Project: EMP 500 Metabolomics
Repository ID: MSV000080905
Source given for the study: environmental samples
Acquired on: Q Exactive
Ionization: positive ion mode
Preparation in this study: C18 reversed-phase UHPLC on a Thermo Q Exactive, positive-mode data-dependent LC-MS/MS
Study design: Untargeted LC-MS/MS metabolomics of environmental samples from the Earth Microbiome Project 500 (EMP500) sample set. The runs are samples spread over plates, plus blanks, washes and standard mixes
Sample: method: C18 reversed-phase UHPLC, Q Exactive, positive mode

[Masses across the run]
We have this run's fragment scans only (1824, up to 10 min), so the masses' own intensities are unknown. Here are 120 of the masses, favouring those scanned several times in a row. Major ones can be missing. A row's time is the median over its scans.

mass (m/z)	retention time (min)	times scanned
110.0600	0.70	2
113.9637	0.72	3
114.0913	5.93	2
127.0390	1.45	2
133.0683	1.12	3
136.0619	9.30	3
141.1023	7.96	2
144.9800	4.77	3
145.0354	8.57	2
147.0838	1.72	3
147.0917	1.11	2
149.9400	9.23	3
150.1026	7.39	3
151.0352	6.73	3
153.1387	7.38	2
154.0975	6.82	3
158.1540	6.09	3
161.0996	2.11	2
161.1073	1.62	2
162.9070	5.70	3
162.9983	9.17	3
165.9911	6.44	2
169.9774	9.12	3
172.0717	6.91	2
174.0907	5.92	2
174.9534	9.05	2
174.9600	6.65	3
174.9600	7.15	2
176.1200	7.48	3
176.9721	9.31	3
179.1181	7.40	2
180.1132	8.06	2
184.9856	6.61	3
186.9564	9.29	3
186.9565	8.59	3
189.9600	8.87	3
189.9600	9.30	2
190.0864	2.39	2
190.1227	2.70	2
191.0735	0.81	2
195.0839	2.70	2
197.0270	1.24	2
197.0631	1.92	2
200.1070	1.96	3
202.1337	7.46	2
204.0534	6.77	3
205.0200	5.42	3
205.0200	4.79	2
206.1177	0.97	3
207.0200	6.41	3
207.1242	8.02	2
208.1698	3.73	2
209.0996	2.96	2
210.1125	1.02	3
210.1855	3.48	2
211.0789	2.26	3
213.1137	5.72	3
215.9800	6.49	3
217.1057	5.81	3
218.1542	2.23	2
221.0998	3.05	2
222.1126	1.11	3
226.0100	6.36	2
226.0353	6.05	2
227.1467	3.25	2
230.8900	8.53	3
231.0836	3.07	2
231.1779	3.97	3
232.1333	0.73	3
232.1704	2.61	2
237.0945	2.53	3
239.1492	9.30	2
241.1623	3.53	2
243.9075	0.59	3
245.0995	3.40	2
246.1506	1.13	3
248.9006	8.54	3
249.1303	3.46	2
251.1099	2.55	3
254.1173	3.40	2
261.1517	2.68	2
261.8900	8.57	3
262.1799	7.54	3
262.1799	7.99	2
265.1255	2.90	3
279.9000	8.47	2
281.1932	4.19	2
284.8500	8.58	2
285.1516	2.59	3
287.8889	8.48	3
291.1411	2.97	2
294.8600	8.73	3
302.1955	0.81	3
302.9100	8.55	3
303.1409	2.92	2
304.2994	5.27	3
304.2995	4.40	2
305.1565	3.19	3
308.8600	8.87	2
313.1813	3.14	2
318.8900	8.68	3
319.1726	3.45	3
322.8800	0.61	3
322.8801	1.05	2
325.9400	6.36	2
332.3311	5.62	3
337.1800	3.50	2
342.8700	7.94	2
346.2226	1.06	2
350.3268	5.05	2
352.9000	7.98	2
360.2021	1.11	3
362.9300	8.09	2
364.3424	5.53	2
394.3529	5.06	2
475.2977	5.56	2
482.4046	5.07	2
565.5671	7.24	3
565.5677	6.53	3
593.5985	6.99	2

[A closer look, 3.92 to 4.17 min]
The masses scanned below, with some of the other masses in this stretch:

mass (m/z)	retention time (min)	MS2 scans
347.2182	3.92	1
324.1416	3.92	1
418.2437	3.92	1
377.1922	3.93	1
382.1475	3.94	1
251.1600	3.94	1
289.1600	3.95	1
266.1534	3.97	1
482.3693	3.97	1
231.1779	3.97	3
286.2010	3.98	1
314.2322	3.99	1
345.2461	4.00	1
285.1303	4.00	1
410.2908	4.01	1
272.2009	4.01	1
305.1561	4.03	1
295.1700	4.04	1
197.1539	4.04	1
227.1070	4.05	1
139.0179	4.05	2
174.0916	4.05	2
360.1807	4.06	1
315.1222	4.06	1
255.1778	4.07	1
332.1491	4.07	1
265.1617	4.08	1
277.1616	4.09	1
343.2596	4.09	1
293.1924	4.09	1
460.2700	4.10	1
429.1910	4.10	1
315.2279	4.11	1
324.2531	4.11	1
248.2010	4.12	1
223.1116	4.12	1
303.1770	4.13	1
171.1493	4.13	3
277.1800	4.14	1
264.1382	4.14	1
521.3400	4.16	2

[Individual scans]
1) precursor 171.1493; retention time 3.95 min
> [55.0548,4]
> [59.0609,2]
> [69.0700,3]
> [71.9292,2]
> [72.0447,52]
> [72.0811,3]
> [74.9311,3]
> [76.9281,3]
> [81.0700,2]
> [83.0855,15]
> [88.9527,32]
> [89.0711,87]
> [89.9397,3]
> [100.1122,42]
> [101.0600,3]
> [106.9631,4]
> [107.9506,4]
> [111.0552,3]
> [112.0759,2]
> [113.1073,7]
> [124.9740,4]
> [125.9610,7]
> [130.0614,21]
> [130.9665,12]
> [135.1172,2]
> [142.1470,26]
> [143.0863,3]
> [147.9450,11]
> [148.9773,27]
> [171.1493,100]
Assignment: C9H19N2O+; most likely C9H18N2O as [M+H]+. No structure assigned.
Peaks:
  55.0548 C4H7+
  72.0447 C3H6NO+
  83.0855 C6H11+
  89.0711 C3H9N2O+
  100.1122 C6H14N+
  113.1073 C6H13N2+
  171.1493 C9H19N2O+ precursor
Chance of each structure for C9H18N2O [M+H]+:
  3-Cyclohexyl-1,1-dimethylurea, CN(C)C(=O)NC1CCCCC1: 0.33
  1-Cyclohexyl-3-ethylurea, CCNC(=O)NC1CCCCC1: 0.04
  something else: 0.63

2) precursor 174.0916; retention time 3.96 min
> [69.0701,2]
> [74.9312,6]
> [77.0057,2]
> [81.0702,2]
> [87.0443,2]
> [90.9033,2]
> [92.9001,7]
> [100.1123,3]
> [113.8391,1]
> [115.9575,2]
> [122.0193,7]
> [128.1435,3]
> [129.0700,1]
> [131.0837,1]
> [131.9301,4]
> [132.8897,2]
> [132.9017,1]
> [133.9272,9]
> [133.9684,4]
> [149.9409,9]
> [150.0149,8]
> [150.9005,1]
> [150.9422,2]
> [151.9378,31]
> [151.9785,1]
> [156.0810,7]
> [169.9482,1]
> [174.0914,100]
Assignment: Ion formula probably C11H12NO+. The call may need more than this one scan.

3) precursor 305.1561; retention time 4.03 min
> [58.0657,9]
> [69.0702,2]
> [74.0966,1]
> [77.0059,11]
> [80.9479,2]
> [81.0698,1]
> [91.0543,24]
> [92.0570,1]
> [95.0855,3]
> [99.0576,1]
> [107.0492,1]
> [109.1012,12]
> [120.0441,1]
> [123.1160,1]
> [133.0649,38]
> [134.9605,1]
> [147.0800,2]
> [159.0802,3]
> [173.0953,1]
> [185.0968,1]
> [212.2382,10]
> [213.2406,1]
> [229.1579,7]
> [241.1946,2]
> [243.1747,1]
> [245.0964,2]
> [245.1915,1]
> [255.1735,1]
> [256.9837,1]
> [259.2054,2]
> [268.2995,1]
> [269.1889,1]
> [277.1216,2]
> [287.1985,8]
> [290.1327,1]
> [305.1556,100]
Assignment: Tentatively Hexaethylene glycol, OCCOCCOCCOCCOCCOCCO (C12H26O7, [M+Na]+). This ion alone may not settle the call.
Peaks:
  69.0702 C5H9+
  91.0543 C7H7+
  95.0855 C7H11+
  109.1012 C8H13+
  133.0649 C9H9O+
  147.0800 C10H11O+
  159.0802 C11H11O+
  305.1556 C12H26NaO7+ precursor

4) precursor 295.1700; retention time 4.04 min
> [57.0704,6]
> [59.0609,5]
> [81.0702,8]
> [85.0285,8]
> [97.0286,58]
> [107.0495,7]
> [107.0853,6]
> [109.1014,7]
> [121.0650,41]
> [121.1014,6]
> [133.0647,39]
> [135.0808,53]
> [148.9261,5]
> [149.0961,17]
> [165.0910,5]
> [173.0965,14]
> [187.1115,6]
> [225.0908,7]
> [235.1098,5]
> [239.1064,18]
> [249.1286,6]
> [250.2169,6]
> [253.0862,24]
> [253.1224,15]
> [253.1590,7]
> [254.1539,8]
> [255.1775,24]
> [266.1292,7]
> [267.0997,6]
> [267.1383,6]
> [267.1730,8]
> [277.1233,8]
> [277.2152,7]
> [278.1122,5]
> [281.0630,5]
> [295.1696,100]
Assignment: C20H23O2+; most likely C20H22O2 as [M+H]+. No structure assigned.
Peaks:
  57.0704 C4H9+
  81.0702 C6H9+
  85.0285 C4H5O2+
  97.0286 C5H5O2+
  107.0495 C7H7O+
  107.0853 C8H11+
  109.1014 C8H13+
  121.0650 C8H9O+
  121.1014 C9H13+
  133.0647 C9H9O+
  135.0808 C9H11O+
  149.0961 C10H13O+
  165.0910 C10H13O2+
  173.0965 C12H13O+
  187.1115 C13H15O+
  225.0908 C15H13O2+
  239.1064 C16H15O2+
  249.1286 C18H17O+
  253.1224 C17H17O2+
  253.1590 C18H21O+
  266.1292 C18H18O2+•
  267.1383 C18H19O2+
  295.1696 C20H23O2+ precursor

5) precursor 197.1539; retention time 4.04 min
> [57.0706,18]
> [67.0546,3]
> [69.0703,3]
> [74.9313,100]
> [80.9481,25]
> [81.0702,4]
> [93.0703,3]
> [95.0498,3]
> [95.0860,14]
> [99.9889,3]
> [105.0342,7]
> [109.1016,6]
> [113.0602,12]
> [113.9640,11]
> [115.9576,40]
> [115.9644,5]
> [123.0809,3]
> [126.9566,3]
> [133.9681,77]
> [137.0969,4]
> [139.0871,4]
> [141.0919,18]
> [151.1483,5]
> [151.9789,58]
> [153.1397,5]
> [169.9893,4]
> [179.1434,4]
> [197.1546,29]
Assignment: C12H21O2+; most likely C12H20O2 as [M+H]+. No structure assigned. Some main peaks are unassigned, so the spectrum may be mixed.

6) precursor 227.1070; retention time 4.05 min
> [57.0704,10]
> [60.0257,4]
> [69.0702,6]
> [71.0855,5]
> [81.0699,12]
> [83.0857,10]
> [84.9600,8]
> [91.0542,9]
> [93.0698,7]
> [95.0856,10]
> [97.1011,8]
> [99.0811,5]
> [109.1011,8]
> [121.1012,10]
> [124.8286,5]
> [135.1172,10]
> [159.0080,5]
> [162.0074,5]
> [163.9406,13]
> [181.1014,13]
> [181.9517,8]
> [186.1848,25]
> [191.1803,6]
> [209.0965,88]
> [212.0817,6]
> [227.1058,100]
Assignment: The ion is C15H15O2+.
Peaks:
  57.0704 C4H9+
  69.0702 C5H9+
  81.0699 C6H9+
  91.0542 C7H7+
  93.0698 C7H9+
  95.0856 C7H11+
  181.1014 C14H13+
  209.0965 C15H13O+
  227.1058 C15H15O2+ precursor

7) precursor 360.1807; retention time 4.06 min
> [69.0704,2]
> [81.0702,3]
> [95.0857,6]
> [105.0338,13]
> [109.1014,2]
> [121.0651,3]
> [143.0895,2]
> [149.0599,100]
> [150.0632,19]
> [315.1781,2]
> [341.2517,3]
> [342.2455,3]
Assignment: Ion formula probably C20H26NO5+.
Peaks:
  95.0857 C7H11+
  105.0338 C7H5O+
  149.0599 C9H9O2+

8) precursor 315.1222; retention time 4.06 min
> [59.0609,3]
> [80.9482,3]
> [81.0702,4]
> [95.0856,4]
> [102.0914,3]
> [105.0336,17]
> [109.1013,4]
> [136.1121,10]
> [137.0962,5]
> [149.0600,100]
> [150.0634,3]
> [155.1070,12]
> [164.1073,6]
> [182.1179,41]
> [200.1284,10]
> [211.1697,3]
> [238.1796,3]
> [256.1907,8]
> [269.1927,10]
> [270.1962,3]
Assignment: [M+H]+ of C18H18O5, probably Diethylene glycol dibenzoate, O=C(OCCOCCOC(=O)c1ccccc1)c1ccccc1.
Peaks:
  105.0336 C7H5O+ benzoyl
  137.0962 C9H13O+
  149.0600 C9H9O2+ (*CCOC(=O)c1ccccc1)
Chance of each structure for C18H18O5 [M+H]+:
  Diethylene glycol dibenzoate, O=C(OCCOCCOC(=O)c1ccccc1)c1ccccc1: 0.83
  something else: 0.17

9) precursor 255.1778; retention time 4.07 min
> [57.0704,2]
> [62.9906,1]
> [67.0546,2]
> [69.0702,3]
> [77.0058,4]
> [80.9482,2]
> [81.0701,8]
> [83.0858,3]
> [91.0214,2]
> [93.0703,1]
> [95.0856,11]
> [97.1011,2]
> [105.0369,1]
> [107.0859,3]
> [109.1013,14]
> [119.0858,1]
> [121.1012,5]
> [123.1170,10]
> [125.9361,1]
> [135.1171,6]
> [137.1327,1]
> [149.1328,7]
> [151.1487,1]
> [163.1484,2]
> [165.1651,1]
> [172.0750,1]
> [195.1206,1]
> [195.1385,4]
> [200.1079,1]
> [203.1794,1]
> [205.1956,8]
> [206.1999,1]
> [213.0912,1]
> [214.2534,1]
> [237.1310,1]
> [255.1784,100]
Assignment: Ion formula probably C15H27OS+.
Peaks:
  57.0704 C4H9+
  62.9906 CH3OS+
  67.0546 C5H7+
  69.0702 C5H9+
  77.0058 C2H5OS+
  81.0701 C6H9+
  83.0858 C6H11+
  91.0214 C3H7OS+
  93.0703 C7H9+
  95.0856 C7H11+
  97.1011 C7H13+
  105.0369 C4H9OS+
  107.0859 C8H11+
  109.1013 C8H13+
  119.0858 C9H11+
  121.1012 C9H13+
  123.1170 C9H15+
  135.1171 C10H15+
  137.1327 C10H17+
  149.1328 C11H17+
  151.1487 C11H19+
  163.1484 C12H19+
  195.1206 C12H19S+
  203.1794 C15H23+
  205.1956 C15H25+
  255.1784 C15H27OS+ precursor

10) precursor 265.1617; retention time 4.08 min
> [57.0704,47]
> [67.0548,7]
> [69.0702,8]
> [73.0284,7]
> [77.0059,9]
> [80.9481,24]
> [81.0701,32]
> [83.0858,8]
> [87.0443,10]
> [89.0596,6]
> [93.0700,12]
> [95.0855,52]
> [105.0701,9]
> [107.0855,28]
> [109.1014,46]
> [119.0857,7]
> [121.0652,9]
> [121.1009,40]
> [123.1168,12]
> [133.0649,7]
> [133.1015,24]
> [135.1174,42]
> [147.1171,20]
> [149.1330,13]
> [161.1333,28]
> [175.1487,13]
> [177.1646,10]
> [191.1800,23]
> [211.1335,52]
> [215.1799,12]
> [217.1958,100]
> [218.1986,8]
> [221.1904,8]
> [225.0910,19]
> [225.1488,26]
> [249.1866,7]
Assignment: Ion formula probably C16H25OS+.
Peaks:
  57.0704 C4H9+
  67.0548 C5H7+
  69.0702 C5H9+
  77.0059 C2H5OS+
  81.0701 C6H9+
  83.0858 C6H11+
  93.0700 C7H9+
  95.0855 C7H11+
  105.0701 C8H9+
  107.0855 C8H11+
  109.1014 C8H13+
  119.0857 C9H11+
  121.0652 C8H9O+
  121.1009 C9H13+
  123.1168 C9H15+
  133.0649 C9H9O+
  133.1015 C10H13+
  135.1174 C10H15+
  147.1171 C11H15+
  149.1330 C11H17+
  161.1333 C12H17+
  175.1487 C13H19+
  177.1646 C13H21+
  191.1800 C14H23+
  215.1799 C16H23+
  217.1958 C16H25+
  221.1904 C15H25O+

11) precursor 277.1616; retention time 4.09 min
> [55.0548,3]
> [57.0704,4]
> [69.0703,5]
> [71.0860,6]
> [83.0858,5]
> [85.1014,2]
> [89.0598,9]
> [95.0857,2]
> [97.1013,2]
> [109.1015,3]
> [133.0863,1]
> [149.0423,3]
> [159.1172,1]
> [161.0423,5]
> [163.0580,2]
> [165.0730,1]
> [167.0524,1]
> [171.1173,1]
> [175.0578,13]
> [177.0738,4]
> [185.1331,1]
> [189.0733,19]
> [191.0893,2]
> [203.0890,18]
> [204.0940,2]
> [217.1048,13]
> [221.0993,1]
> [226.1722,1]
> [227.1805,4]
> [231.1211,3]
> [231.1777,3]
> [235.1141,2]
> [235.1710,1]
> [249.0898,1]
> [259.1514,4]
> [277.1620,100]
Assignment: Ion formula probably C17H25OS+. This scan alone may not settle the call.
Peaks:
  55.0548 C4H7+
  57.0704 C4H9+
  69.0703 C5H9+
  71.0860 C5H11+
  83.0858 C6H11+
  85.1014 C6H13+
  95.0857 C7H11+
  97.1013 C7H13+
  109.1015 C8H13+
  149.0423 C9H9S+
  159.1172 C12H15+
  161.0423 C10H9S+
  163.0580 C10H11S+
  165.0730 C10H13S+
  167.0524 C9H11OS+
  171.1173 C13H15+
  175.0578 C11H11S+
  177.0738 C11H13S+
  185.1331 C14H17+
  189.0733 C12H13S+
  191.0893 C12H15S+
  203.0890 C13H15S+
  217.1048 C14H17S+
  221.0993 C13H17OS+
  227.1805 C17H23+
  231.1211 C15H19S+
  259.1514 C17H23S+
  277.1620 C17H25OS+ precursor

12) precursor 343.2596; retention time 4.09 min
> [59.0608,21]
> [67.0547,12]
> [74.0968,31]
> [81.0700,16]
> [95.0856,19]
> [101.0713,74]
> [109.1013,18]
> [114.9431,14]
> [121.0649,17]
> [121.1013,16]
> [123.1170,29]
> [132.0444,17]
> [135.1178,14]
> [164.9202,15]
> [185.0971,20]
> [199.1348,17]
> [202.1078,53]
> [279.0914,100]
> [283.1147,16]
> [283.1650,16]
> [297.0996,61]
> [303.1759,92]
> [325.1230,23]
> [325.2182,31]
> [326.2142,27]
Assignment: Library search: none. No confident formula. Small ions: 135.1178 C10H15+, 123.1170 C9H15+, 121.1013 C9H13+, 109.1013 C8H13+, 101.0713 C4H9N2O+, 95.0856 C7H11+, 81.0700 C6H9+, 74.0968 C4H12N+, 67.0547 C5H7+, 59.0608 C2H7N2+.

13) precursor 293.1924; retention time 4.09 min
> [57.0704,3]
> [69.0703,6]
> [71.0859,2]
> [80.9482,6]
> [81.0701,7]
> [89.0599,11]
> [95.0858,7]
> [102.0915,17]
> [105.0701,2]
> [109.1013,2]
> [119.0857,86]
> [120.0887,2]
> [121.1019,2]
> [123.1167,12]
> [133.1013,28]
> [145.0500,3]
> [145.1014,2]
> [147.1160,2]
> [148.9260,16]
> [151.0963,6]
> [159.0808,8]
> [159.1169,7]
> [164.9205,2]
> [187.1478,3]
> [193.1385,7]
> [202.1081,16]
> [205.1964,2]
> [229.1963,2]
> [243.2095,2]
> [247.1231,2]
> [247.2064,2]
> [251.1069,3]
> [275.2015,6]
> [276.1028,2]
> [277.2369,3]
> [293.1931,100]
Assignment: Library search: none. No confident formula. Small ions: 159.1169 C12H15+, 133.1013 C10H13+, 123.1167 C9H15+, 119.0857 C9H11+, 95.0858 C7H11+, 89.0599 C4H9O2+, 81.0701 C6H9+, 69.0703 C5H9+.

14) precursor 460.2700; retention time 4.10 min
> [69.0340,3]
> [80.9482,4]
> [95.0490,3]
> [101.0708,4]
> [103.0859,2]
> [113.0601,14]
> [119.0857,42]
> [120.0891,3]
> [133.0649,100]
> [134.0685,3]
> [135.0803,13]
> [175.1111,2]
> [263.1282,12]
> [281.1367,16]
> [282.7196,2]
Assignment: Ion formula probably C26H38NO6+.
Peaks:
  113.0601 C6H9O2+
  119.0857 C9H11+
  133.0649 C9H9O+
  135.0803 C9H11O+
  263.1282 C15H19O4+

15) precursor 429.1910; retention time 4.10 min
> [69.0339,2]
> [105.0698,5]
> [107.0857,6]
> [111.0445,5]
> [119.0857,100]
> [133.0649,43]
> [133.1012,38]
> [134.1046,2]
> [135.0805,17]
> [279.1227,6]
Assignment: Ion formula probably C24H29O7+.
Peaks:
  105.0698 C8H9+
  107.0857 C8H11+
  111.0445 C6H7O2+
  119.0857 C9H11+
  133.0649 C9H9O+
  133.1012 C10H13+
  135.0805 C9H11O+
  279.1227 C15H19O5+

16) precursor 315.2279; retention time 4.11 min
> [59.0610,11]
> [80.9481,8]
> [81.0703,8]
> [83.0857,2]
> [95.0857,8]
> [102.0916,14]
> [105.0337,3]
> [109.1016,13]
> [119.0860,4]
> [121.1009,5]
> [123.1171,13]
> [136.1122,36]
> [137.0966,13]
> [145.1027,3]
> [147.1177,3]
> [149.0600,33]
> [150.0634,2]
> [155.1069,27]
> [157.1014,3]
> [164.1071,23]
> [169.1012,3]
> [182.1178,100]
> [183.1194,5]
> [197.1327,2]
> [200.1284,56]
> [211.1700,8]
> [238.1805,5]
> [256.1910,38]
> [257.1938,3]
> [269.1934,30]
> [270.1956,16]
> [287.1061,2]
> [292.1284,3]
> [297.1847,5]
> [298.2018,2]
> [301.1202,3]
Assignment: The ion is C16H31N2O4+.
Peaks:
  59.0610 C2H7N2+
  81.0703 C6H9+
  95.0857 C7H11+
  102.0916 C5H12NO+
  109.1016 C8H13+
  119.0860 C9H11+
  121.1009 C9H13+
  123.1171 C9H15+
  136.1122 C9H14N+
  137.0966 C9H13O+
  149.0600 C9H9O2+
  155.1069 C9H15O2+
  164.1071 C10H14NO+
  182.1178 C10H16NO2+
  200.1284 C10H18NO3+
  211.1700 C13H23O2+
  238.1805 C14H24NO2+
  256.1910 C14H26NO3+

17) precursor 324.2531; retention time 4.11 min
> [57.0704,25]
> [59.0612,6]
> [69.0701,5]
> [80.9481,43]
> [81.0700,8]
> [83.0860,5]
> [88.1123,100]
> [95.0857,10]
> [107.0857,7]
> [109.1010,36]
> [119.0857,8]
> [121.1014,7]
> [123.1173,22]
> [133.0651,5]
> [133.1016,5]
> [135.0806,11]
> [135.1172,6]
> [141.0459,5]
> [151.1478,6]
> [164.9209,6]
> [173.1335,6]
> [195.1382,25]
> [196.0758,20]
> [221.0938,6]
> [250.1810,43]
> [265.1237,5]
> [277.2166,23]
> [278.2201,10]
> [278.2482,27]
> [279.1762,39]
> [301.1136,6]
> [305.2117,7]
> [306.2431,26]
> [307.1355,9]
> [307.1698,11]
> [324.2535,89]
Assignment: The ion is C19H34NO3+.
Peaks:
  57.0704 C4H9+
  69.0701 C5H9+
  81.0700 C6H9+
  83.0860 C6H11+
  88.1123 C5H14N+
  95.0857 C7H11+
  107.0857 C8H11+
  109.1010 C8H13+
  119.0857 C9H11+
  121.1014 C9H13+
  123.1173 C9H15+
  133.0651 C9H9O+
  133.1016 C10H13+
  135.0806 C9H11O+
  135.1172 C10H15+
  151.1478 C11H19+
  173.1335 C13H17+
  195.1382 C12H19O2+
  250.1810 C15H24NO2+
  277.2166 C18H29O2+
  278.2482 C18H32NO+
  306.2431 C19H32NO2+
  324.2535 C19H34NO3+ precursor

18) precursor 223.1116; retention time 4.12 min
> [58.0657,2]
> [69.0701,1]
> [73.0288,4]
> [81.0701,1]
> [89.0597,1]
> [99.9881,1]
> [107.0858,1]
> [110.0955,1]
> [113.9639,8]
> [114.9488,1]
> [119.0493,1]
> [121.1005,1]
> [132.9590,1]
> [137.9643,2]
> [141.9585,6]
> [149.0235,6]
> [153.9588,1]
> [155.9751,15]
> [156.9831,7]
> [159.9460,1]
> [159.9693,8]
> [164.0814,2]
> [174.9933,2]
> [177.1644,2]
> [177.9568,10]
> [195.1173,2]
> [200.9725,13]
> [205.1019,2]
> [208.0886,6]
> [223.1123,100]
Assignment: Ion formula probably C11H20NaOS+. This ion alone may not settle the call.

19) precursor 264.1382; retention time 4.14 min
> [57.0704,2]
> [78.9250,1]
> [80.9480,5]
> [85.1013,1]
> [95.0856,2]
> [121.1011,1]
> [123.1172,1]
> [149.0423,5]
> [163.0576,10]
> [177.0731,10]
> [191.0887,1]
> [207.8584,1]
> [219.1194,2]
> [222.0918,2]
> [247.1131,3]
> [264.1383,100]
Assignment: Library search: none. No confident formula. Neutral losses: NH3 to 247.1131, C3H6 to 222.0918. Small ions: 123.1172 C9H15+, 95.0856 C7H11+, 85.1013 C6H13+, 57.0704 C4H9+.

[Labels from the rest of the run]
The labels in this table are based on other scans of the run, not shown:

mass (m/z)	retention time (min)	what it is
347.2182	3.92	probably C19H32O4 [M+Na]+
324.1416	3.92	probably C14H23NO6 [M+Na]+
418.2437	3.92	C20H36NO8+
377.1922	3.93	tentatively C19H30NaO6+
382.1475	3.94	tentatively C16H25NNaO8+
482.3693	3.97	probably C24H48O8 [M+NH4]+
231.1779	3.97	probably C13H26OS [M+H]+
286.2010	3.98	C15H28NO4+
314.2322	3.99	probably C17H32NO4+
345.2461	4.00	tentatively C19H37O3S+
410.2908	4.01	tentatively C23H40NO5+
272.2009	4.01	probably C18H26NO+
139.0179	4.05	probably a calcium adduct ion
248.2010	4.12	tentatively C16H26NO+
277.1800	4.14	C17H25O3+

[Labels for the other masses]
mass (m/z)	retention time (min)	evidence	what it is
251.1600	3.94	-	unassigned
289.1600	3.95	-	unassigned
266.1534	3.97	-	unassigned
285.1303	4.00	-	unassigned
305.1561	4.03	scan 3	tentatively Hexaethylene glycol, C12H26O7 [M+Na]+, usually a lab contaminant
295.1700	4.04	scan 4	probably C20H22O2 [M+H]+
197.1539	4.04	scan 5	probably C12H20O2 [M+H]+ (the spectrum may be mixed)
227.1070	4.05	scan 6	C15H15O2+
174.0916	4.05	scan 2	tentatively C11H12NO+
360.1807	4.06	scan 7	tentatively C20H26NO5+
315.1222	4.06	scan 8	likely Diethylene glycol dibenzoate, C18H18O5 [M+H]+, usually a lab contaminant
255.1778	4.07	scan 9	tentatively C15H27OS+
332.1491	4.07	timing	probably [M+NH4]+ of the molecule that gives 315.1222 (likely Diethylene glycol dibenzoate), usually a lab contaminant
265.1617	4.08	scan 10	tentatively C16H25OS+
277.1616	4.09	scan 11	tentatively C17H25OS+
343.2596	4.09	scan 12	unassigned
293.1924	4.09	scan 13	unassigned
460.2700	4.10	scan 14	tentatively C26H38NO6+
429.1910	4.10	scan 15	tentatively C24H29O7+
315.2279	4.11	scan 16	C16H31N2O4+
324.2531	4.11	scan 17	C19H34NO3+
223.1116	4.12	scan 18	tentatively C11H20NaOS+
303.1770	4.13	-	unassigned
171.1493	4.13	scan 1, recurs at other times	probably C9H18N2O [M+H]+ (perhaps background, or a peak's tail)
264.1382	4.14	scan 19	unassigned
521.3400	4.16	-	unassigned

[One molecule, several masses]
- At 4.06 min, 2 masses probably come from one molecule, likely Diethylene glycol dibenzoate (C18H18O5), usually a lab contaminant: 315.1222 [M+H]+ and 332.1491 [M+NH4]+.